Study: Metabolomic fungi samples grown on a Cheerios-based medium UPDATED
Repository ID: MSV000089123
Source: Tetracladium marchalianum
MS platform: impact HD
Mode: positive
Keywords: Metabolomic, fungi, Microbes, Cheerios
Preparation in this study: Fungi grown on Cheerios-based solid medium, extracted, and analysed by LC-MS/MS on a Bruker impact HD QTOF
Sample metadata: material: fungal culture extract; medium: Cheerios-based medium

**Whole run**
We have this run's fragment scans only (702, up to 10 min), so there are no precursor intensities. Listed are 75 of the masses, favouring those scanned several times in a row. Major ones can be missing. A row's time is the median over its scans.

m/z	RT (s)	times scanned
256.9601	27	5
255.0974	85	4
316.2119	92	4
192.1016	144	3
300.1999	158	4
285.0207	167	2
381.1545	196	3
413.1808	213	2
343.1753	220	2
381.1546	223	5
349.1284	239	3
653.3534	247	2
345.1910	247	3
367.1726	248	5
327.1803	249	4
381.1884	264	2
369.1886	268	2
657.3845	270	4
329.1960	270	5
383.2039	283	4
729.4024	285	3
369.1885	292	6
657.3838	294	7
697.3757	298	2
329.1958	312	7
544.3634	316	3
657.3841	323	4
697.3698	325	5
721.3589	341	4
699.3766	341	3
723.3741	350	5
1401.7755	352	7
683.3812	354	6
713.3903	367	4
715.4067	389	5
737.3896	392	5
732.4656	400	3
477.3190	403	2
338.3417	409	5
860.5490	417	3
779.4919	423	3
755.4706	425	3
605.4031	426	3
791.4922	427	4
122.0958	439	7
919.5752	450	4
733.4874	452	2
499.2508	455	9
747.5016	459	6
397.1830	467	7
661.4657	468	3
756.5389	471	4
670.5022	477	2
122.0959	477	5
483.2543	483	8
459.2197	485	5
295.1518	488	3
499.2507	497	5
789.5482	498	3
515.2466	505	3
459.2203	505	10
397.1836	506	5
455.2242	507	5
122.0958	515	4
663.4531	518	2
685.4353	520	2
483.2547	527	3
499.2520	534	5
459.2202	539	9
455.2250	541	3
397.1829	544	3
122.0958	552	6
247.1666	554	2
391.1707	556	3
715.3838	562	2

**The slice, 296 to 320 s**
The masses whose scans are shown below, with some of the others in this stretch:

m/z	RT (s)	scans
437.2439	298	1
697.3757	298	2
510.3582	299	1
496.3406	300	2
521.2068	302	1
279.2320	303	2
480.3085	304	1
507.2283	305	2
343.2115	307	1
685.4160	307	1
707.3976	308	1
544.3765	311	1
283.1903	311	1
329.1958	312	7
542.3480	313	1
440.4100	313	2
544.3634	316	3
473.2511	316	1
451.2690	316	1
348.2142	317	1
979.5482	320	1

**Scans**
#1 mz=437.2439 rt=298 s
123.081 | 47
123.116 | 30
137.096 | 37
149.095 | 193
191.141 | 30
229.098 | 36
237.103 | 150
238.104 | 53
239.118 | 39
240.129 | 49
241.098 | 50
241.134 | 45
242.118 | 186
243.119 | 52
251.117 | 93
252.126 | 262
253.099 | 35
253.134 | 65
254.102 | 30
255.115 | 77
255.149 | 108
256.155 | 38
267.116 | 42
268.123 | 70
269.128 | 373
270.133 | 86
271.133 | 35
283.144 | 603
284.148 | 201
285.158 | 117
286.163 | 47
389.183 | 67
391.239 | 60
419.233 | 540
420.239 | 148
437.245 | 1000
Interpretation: Composition C26H33N2O4+; not identified further. Confidence 0.92.
Peak assignments:
  437.245 C26H33N2O4+ precursor
  419.233 C26H31N2O3+ (loss of H2O)
  391.239 C25H31N2O2+ (loss of CH2O2)
  389.183 C24H25N2O3+
  285.158 C17H21N2O2+
  283.144 C17H19N2O2+
  269.128 C16H17N2O2+
  255.149 C16H19N2O+
  253.134 C16H17N2O+
  252.126 C16H16N2O+•
  251.117 C16H15N2O+
  242.118 C15H16NO2+
  241.098 C14H13N2O2+
  239.118 C15H15N2O+
  149.095 C10H13O+
  137.096 C9H13O+
  123.116 C9H15+

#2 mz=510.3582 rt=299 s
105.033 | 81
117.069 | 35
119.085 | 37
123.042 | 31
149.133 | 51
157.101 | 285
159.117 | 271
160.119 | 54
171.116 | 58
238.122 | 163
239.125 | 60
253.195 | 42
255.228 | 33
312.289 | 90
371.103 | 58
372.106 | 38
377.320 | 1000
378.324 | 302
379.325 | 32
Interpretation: Likely formula C32H47NO4 ([M+H]+, ion C32H48NO4+). Confidence 0.80.
Peak assignments:
  377.320 C28H41+
  312.289 C19H38NO2+
  253.195 C19H25+
  238.122 C16H16NO+
  171.116 C13H15+
  159.117 C12H15+
  157.101 C12H13+
  149.133 C11H17+
  105.033 C7H5O+

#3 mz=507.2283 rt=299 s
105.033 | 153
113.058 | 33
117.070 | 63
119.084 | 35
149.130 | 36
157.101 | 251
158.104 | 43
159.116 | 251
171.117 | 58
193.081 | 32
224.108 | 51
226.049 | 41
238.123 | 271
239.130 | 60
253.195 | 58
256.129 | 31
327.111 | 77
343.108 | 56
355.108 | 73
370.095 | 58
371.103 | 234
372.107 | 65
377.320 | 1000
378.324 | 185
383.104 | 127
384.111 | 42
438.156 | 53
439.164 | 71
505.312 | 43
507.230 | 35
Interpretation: Best ion formula, uncertain: C32H31N2O4+.

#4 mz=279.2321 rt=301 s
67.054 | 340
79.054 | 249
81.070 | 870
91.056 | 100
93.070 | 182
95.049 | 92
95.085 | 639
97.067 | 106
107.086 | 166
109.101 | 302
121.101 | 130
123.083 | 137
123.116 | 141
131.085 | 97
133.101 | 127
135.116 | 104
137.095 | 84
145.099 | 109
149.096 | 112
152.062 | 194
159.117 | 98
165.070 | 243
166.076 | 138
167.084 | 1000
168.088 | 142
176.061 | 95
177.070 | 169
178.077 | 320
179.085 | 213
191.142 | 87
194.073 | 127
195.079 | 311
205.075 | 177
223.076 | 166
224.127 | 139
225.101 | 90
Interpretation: Composition C18H31O2+; not identified further.

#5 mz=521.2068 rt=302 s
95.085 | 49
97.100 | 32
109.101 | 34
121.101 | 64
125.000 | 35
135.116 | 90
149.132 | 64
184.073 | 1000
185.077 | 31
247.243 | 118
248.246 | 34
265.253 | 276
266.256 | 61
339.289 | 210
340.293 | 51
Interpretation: Low-mass fragments fit 149.132 C11H17+, 135.116 C10H15+, 121.101 C9H13+.

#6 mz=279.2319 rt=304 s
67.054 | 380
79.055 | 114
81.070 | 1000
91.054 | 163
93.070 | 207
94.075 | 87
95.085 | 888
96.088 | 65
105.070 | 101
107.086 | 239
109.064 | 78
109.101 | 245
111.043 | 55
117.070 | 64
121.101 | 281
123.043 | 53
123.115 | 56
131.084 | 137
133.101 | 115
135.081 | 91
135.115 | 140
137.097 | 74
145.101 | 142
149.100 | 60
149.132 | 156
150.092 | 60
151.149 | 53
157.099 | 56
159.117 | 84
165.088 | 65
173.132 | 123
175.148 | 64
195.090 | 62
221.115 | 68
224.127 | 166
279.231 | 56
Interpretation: Composition C18H31O2+; not identified further. Confidence 1.00. Likely class: Fatty Acyls.
Peak assignments:
  279.231 C18H31O2+ precursor
  175.148 C13H19+
  151.149 C11H19+
  149.132 C11H17+
  145.101 C11H13+
  135.081 C9H11O+
  133.101 C10H13+
  121.101 C9H13+
  117.070 C9H9+
  111.043 C6H7O2+
  109.101 C8H13+
  109.064 C7H9O+
  107.086 C8H11+
  105.070 C8H9+
  95.085 C7H11+
  93.070 C7H9+
  91.054 C7H7+
  81.070 C6H9+
  79.055 C6H7+
  67.054 C5H7+

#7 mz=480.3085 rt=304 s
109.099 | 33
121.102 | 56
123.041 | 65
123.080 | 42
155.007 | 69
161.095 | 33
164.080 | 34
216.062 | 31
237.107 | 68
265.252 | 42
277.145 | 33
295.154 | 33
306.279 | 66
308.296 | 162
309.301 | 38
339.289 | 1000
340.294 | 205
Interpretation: Level 3: LPE 18:1 | C23H46NO7P | [M+H]+.
Peak assignments:
  339.289 C21H39O3+
  306.279 C20H36NO+
  265.252 C18H33O+
  123.080 C8H11O+

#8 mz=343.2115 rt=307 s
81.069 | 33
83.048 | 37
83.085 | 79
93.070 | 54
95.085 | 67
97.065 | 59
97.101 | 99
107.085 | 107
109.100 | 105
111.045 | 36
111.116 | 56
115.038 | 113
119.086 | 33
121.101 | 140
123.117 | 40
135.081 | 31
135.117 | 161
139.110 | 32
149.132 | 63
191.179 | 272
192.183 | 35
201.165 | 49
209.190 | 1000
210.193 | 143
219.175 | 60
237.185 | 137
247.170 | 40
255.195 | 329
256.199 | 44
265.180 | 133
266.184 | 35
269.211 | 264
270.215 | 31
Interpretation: Likely formula C18H30O6 ([M+H]+, ion C18H31O6+). Confidence 0.93.
Peak assignments:
  269.211 C16H29O3+ (loss of C2H2O3)
  265.180 C16H25O3+ (loss of C2H6O3)
  255.195 C15H27O3+ (loss of C3H4O3)
  237.185 C15H25O2+
  219.175 C15H23O+
  209.190 C14H25O+
  191.179 C14H23+
  149.132 C11H17+
  135.117 C10H15+
  121.101 C9H13+
  115.038 C5H7O3+
  111.116 C8H15+
  109.100 C8H13+
  107.085 C8H11+
  97.101 C7H13+
  97.065 C6H9O+
  95.085 C7H11+
  93.070 C7H9+
  83.085 C6H11+
Possible structures for C18H30O6 [M+H]+ (probability):
  2-(2-methoxycarbonyl-5-oxooxolan-2-yl)dodecanoic acid, CCCCCCCCCCC(C(=O)O)C1(C(=O)OC)CCC(=O)O1, p=0.14
  CCCCCCCCCCC(C(=O)OC)C1(C(=O)O)CCC(=O)O1 (in silico), p=0.07
  2-(1-carboxydodecyl)-5-oxooxolane-2-carboxylic acid, CCCCCCCCCCCC(C(=O)O)C1(C(=O)O)CCC(=O)O1, p=0.06
  other, p=0.73

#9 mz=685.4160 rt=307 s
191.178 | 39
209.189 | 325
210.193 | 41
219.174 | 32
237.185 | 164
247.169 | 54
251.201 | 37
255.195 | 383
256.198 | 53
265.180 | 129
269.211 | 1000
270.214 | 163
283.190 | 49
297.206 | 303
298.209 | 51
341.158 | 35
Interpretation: Comes out with scan 8, and the two masses fit one molecule, C18H30O6, as [M+H]+ there and [2M+H]+ here. So this ion is probably C36H61O12+.
Peak assignments:
  297.206 C17H29O4+
  283.190 C16H27O4+
  269.211 C16H29O3+
  265.180 C16H25O3+
  255.195 C15H27O3+
  247.169 C16H23O2+
  237.185 C15H25O2+
  209.189 C14H25O+

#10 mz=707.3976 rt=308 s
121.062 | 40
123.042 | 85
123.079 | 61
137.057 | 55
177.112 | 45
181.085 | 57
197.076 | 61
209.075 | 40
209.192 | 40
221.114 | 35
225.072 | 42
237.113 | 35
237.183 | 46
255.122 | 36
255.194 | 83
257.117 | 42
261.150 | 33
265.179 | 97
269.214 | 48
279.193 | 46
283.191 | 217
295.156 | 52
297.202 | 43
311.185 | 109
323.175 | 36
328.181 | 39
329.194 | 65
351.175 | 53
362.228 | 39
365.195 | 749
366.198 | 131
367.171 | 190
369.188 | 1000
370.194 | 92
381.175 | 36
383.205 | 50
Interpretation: Appears at about the same time as scan 8, and together they fit one molecule, C18H30O6, as [M+H]+ there and [2M+Na]+ here. That would make the ion C36H60NaO12+.
Peak assignments:
  367.171 C17H28NaO7+
  311.185 C17H27O5+
  297.202 C15H30NaO4+
  283.191 C16H27O4+
  279.193 C15H28NaO3+
  265.179 C16H25O3+
  257.117 C16H17O3+
  255.194 C15H27O3+
  225.072 C9H14NaO5+
  181.085 C10H13O3+
  177.112 C8H17O4+
  123.079 C8H11O+
  121.062 C6H10NaO+

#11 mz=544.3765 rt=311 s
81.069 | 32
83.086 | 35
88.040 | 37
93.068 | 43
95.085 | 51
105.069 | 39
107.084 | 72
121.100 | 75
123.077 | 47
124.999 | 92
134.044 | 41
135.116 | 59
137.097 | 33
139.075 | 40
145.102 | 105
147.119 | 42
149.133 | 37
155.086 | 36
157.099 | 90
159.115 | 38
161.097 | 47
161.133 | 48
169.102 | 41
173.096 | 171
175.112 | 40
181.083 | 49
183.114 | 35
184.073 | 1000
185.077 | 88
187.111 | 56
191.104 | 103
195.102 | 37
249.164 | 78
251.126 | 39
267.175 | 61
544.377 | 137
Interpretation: Best ion formula, uncertain: C29H55NO6P+. Confidence 0.83.
Peak assignments:
  544.377 C29H55NO6P+ precursor
  267.175 C19H23O+
  249.164 C19H21+
  187.111 C13H15O+
  184.073 C5H15NO4P+
  173.096 C12H13O+
  169.102 C13H13+
  145.102 C11H13+
  135.116 C10H15+
  124.999 C2H6O4P+
  121.100 C9H13+
  107.084 C8H11+
  95.085 C7H11+

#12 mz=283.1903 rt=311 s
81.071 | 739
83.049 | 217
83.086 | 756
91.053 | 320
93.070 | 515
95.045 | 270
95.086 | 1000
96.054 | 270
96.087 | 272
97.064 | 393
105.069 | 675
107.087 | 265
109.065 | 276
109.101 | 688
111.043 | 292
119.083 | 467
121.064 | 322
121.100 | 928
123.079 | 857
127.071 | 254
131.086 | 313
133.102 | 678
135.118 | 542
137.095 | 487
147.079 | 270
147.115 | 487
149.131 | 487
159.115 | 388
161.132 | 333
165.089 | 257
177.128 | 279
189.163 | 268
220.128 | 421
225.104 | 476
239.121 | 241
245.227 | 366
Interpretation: Composition C16H27O4+; not identified further.

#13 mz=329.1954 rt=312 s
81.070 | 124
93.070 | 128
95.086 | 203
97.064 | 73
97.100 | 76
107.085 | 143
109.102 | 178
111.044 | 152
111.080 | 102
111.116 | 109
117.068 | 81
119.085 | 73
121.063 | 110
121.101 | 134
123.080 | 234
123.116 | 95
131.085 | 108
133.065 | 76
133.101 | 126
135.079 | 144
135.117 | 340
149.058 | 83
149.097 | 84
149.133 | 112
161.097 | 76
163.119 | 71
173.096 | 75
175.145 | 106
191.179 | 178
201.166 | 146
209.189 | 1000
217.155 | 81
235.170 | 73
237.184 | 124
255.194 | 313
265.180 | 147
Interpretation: [M+H]+ of C17H28O6: CCCCCCCCCCC(C(=O)O)C1(C(=O)O)CCC(=O)O1, or an isomer much like it. Confidence 0.90.
Peak assignments:
  265.180 C16H25O3+ (loss of CH2O2 + H2O)
  255.194 C15H27O3+ (loss of C2H2O3)
  237.184 C15H25O2+ (loss of C2H4O4)
  235.170 C15H23O2+ (loss of C2H6O4)
  209.189 C14H25O+
  191.179 C14H23+
  173.096 C12H13O+
  161.097 C11H13O+
  149.133 C11H17+
  149.097 C10H13O+
  149.058 C9H9O2+
  135.117 C10H15+
  133.101 C10H13+
  133.065 C9H9O+
  131.085 C10H11+
  123.116 C9H15+
  123.080 C8H11O+
  121.101 C9H13+
  119.085 C9H11+
  111.116 C8H15+
  111.080 C7H11O+
  111.044 C6H7O2+
  109.102 C8H13+
  107.085 C8H11+
  97.100 C7H13+
  97.064 C6H9O+
  95.086 C7H11+
  93.070 C7H9+
  81.070 C6H9+

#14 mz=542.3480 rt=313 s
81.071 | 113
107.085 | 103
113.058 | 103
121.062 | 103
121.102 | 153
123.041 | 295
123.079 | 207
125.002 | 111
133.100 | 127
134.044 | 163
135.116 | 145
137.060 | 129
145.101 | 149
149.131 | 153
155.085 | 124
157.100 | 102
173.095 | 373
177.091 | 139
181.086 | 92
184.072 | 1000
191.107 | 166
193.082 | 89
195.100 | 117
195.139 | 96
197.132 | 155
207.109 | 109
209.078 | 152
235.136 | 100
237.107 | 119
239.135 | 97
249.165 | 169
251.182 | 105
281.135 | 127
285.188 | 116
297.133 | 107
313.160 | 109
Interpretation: Low-mass fragments fit 155.085 C12H11+, 145.101 C11H13+, 135.116 C10H15+, 133.100 C10H13+, 107.085 C8H11+.

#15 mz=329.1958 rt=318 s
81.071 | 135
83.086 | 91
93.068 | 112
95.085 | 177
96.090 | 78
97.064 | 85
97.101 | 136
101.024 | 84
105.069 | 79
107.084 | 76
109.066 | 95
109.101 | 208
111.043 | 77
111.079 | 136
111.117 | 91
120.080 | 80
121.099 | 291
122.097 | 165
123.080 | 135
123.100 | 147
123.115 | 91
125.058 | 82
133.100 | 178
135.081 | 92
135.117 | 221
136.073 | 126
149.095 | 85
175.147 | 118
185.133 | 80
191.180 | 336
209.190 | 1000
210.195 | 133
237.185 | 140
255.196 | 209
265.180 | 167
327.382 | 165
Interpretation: [M+H]+ of C17H28O6; probably CCCCCCCCCCC(C(=O)O)C1(C(=O)O)CCC(=O)O1 or a near isomer. Confidence 0.89.
Peak assignments:
  265.180 C16H25O3+ (loss of CH2O2 + H2O)
  255.196 C15H27O3+ (loss of C2H2O3)
  237.185 C15H25O2+ (loss of C2H4O4)
  209.190 C14H25O+
  191.180 C14H23+
  185.133 C14H17+
  175.147 C13H19+
  149.095 C10H13O+
  135.117 C10H15+
  133.100 C10H13+
  123.080 C8H11O+
  111.117 C8H15+
  111.079 C7H11O+
  111.043 C6H7O2+
  109.101 C8H13+
  107.084 C8H11+
  105.069 C8H9+
  101.024 C4H5O3+
  97.101 C7H13+
  97.064 C6H9O+
  95.085 C7H11+
  83.086 C6H11+
  81.071 C6H9+

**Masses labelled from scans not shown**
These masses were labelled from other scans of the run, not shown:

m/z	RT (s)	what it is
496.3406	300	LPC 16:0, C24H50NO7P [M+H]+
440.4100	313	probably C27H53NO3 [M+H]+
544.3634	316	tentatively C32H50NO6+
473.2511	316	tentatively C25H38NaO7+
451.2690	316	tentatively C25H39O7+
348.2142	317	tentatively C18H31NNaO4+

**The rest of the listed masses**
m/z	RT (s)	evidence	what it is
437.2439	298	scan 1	C26H33N2O4+
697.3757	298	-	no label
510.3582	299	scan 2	probably C32H47NO4 [M+H]+
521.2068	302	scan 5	no label
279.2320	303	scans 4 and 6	probably C18H31O2+
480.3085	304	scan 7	LPE 18:1, C23H46NO7P [M+H]+
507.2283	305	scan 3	tentatively C32H31N2O4+
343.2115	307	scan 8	probably C18H30O6 [M+H]+
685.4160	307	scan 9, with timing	probably [2M+H]+ of the molecule that gives 343.2115 (C18H30O6)
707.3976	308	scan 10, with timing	probably [2M+Na]+ of the molecule that gives 343.2115 (C18H30O6)
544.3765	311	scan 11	tentatively C29H55NO6P+
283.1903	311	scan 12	probably C16H27O4+
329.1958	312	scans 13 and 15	CCCCCCCCCCC(C(=O)O)C1(C(=O)O)CCC(=O)O1 or an isomer, C17H28O6 [M+H]+
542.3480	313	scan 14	no label
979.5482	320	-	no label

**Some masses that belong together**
- At 307 s, 3 masses probably come from one molecule, C18H30O6: 343.2115 [M+H]+, 685.4160 [2M+H]+ and 707.3976 [2M+Na]+.